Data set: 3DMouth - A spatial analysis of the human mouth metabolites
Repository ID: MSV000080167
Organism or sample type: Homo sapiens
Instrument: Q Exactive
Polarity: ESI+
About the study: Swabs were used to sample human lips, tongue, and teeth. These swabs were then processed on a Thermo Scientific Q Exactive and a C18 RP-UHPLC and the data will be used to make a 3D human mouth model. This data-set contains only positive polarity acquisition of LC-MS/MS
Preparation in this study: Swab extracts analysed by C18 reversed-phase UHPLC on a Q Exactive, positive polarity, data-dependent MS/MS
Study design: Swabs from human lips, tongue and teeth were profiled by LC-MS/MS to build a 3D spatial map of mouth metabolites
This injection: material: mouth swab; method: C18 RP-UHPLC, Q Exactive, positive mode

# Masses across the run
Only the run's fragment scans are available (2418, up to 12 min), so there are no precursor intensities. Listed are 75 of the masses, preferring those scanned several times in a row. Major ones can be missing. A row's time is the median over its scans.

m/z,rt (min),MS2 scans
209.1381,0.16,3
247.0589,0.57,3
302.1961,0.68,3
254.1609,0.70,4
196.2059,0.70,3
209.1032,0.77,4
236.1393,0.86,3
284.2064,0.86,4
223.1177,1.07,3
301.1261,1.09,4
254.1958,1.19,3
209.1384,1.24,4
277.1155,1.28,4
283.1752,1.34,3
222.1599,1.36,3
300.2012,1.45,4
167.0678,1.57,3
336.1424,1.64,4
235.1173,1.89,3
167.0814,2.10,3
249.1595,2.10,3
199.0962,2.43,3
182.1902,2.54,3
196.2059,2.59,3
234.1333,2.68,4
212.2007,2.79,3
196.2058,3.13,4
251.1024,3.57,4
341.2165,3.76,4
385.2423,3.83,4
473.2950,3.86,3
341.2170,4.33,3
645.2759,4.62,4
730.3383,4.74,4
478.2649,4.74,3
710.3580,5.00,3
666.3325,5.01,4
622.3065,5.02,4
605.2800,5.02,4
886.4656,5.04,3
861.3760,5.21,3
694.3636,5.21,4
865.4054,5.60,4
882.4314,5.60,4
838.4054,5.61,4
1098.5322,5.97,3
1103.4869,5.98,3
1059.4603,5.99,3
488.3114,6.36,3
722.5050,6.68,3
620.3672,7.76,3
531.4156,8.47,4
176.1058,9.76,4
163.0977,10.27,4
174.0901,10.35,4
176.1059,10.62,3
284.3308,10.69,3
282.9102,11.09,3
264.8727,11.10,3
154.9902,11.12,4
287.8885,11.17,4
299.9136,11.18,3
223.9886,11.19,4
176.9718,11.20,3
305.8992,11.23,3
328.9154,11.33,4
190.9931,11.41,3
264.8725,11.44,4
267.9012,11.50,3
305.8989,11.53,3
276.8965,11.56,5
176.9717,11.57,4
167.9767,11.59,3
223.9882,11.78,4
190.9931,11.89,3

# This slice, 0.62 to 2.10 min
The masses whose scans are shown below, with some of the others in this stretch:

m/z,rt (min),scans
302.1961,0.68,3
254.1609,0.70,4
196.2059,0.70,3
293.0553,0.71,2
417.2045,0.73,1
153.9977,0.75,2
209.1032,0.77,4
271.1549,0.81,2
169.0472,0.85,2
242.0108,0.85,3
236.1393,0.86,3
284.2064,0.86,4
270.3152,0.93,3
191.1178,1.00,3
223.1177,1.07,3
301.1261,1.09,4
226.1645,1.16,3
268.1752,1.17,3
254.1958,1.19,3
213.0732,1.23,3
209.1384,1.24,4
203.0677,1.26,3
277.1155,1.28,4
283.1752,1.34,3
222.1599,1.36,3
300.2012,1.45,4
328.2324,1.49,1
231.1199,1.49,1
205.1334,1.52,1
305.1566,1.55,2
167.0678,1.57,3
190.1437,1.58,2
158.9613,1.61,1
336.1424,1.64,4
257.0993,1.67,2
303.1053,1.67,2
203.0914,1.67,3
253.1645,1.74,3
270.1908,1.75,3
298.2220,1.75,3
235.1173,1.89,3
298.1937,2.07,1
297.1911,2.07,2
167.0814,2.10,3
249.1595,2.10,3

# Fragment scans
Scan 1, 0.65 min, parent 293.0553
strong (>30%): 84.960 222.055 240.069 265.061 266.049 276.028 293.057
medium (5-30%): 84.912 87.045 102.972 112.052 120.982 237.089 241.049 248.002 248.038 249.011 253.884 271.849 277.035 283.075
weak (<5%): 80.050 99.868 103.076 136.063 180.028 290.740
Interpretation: Probably not a sample metabolite as such: iron adduct ion, FeC10H18N2O3Na+. (p = 0.80)

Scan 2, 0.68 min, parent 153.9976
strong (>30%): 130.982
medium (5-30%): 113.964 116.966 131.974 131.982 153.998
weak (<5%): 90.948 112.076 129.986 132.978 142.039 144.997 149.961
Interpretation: Likely inorganic or metal-containing ion. (p = 0.80)

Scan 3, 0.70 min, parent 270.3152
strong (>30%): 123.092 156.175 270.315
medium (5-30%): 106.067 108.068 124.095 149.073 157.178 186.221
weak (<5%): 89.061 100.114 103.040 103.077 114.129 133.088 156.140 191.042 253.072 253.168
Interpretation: Tentative composition C18H40N+.

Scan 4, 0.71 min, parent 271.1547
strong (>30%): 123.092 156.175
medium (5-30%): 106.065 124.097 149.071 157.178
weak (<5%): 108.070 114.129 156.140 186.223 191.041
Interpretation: Tentative composition C15H19N4O+. (p = 0.70).
Annotated peaks: 149.071 = C8H9N2O+; 123.092 = C7H11N2+; 106.065 = C7H8N+
Chance of each structure for C15H18N4O [M+H]+: 0.45 1,3-bis(5-amino-2-methylphenyl)urea, Cc1ccc(N)cc1NC(=O)Nc1cc(N)ccc1C; 0.05 1,3-bis(3-amino-4-methylphenyl)urea, Cc1ccc(NC(=O)Nc2ccc(C)c(N)c2)cc1N; 0.03 1,3-bis(3-amino-2-methylphenyl)urea, Cc1c(N)cccc1NC(=O)Nc1cccc(N)c1C; 0.47 something else

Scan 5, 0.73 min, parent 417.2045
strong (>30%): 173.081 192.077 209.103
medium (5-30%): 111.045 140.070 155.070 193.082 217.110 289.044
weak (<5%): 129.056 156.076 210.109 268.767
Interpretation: Ranked ion formulas (unconfirmed): C22H29N2O6+ 0.10. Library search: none.

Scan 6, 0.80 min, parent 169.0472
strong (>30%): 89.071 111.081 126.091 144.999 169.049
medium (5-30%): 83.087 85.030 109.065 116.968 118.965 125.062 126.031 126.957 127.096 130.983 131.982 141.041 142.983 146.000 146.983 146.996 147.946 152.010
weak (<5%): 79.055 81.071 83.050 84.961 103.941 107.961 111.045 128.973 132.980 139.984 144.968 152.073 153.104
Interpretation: Small ions: 89.071 C3H9N2O+, 85.030 C4H5O2+. No formula scored well. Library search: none.

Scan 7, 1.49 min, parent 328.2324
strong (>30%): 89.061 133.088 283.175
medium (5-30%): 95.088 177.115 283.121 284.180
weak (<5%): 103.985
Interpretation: [M+NH4]+ of C14H30O7; best candidate, uncertain: CCOCCOCCOCCOCCOCCOCCO. (p = 0.62). Likely class: Organooxygen compounds.
Annotated peaks: 283.175 = C12H27O7+ (loss of C2H7N); 177.115 = C8H17O4+; 95.088 = C7H11+; 89.061 = C4H9O2+
Chance of each structure for C14H30O7 [M+NH4]+: 0.62 CCOCCOCCOCCOCCOCCOCCO; 0.38 something else

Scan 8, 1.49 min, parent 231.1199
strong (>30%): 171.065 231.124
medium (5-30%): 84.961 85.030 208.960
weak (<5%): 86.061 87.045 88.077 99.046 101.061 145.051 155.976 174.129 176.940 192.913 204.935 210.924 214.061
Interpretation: Likely formula C9H20O5 ([M+Na]+, ion C9H20NaO5+). (p = 0.74).
Annotated peaks: 231.124 = precursor; 171.065 = C6H12NaO4+ (loss of C3H8O); 101.061 = C5H9O2+; 99.046 = C5H7O2+; 87.045 = C4H7O2+; 85.030 = C4H5O2+
Chance of each structure for C9H20O5 [M+Na]+: 0.32 COCCOCCOCCOCCO; 0.68 something else

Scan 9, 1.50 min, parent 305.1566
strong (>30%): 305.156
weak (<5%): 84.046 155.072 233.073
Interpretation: Tentative composition C12H26NaO7+. This scan alone may not settle the call.

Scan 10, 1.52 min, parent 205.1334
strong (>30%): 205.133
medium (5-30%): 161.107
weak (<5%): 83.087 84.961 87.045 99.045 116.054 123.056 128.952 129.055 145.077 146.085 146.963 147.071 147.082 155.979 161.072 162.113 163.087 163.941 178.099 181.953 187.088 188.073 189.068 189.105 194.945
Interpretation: Likely formula C12H16N2O ([M+H]+, ion C12H17N2O+). (p = 0.88).
Annotated peaks: 205.133 = precursor; 163.087 = C9H11N2O+ (loss of C3H6); 161.107 = C10H13N2+ (loss of C2H4O); 161.072 = C9H9N2O+ (loss of C3H8); 147.082 = C10H11O+ (loss of C2H6N2); 145.077 = C9H9N2+ (loss of C3H8O); 123.056 = C6H7N2O+ (loss of C6H10); 83.087 = C6H11+

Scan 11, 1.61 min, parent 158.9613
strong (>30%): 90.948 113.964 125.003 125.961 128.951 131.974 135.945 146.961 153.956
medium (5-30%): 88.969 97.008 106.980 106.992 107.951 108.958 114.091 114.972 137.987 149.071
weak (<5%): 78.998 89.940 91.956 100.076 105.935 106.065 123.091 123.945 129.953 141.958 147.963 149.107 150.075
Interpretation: Likely inorganic or metal-containing ion. (p = 0.80)

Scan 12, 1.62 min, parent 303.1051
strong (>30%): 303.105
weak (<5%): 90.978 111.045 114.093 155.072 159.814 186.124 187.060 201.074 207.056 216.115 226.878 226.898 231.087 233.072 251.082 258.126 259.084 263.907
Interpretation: Tentative composition C11H20NaO8+. This scan alone may not settle the call.

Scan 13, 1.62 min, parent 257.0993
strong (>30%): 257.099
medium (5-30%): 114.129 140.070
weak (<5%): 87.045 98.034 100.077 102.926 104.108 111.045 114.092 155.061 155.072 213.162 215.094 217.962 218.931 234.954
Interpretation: The ion is C10H18NaO6+. This ion alone may not settle the call.

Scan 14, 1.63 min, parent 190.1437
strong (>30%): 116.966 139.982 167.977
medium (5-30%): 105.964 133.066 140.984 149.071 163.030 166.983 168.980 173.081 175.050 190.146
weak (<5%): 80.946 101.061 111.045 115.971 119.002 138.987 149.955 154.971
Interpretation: Tentative composition C9H20NO3+. This spectrum alone may not be enough to confirm it. Some main peaks are unassigned, so the spectrum may be mixed.

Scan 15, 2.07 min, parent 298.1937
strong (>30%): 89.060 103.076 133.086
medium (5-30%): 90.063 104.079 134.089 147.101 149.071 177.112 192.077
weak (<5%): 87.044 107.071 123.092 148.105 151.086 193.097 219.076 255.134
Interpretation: Likely formula C13H28O7 ([M+H]+, ion C13H29O7+). What was isolated is the M+1 isotope of that ion. (p = 0.87)

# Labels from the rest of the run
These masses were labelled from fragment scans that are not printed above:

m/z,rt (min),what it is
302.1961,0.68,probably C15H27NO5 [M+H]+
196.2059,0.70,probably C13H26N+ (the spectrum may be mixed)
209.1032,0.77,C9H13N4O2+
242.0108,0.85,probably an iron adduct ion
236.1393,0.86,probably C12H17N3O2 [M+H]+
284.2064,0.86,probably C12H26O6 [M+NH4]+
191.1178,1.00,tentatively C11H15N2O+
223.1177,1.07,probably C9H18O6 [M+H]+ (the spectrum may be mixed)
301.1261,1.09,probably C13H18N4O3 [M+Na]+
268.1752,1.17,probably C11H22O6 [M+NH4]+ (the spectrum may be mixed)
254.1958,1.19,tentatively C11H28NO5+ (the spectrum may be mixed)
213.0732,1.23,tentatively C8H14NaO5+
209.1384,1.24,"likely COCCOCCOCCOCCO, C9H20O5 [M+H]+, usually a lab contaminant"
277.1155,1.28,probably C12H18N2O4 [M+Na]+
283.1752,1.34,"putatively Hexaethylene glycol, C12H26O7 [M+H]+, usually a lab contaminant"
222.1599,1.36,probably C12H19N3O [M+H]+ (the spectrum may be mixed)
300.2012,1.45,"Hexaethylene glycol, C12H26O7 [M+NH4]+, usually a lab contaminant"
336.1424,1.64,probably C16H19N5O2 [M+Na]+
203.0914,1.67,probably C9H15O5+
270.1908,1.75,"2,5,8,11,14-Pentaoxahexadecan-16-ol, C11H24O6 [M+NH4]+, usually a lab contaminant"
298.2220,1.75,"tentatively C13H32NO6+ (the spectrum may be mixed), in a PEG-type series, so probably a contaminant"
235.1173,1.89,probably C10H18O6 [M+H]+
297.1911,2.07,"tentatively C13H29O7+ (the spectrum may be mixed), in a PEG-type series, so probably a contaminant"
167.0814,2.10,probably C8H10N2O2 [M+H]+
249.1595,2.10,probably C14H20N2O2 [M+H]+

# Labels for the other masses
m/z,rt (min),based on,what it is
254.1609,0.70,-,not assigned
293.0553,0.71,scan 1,probably an iron adduct ion
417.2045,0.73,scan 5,not assigned
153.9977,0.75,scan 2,probably an inorganic or metal-containing ion
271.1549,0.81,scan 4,tentatively C15H19N4O+
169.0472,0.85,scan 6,not assigned
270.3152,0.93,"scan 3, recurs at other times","tentatively C18H40N+ (perhaps background, or a peak's tail)"
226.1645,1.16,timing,"probably [M+NH4]+ of the molecule that gives 209.1384 (likely COCCOCCOCCOCCO), usually a lab contaminant"
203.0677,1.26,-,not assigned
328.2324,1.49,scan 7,"tentatively CCOCCOCCOCCOCCOCCOCCO, C14H30O7 [M+NH4]+, usually a lab contaminant"
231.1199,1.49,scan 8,probably C9H20O5 [M+Na]+
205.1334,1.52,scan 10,probably C12H16N2O [M+H]+
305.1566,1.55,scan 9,tentatively C12H26NaO7+
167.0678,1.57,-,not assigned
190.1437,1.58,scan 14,tentatively C9H20NO3+ (the spectrum may be mixed)
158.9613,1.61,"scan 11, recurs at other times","probably an inorganic or metal-containing ion (perhaps background, or a peak's tail)"
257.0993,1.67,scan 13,probably C10H18NaO6+
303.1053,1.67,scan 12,tentatively C11H20NaO8+
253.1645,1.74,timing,"probably [M+H]+ of the molecule that gives 270.1908 (2,5,8,11,14-Pentaoxahexadecan-16-ol), usually a lab contaminant"
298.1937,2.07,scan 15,perhaps an isotope peak of C13H29O7+

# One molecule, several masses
- At 1.24 min, 2 masses probably come from one molecule, likely COCCOCCOCCOCCO (C9H20O5), usually a lab contaminant: 209.1384 [M+H]+ and 226.1645 [M+NH4]+.
- At 1.75 min, 2 masses probably come from one molecule, 2,5,8,11,14-Pentaoxahexadecan-16-ol (C11H24O6), usually a lab contaminant: 270.1908 [M+NH4]+ and 253.1645 [M+H]+.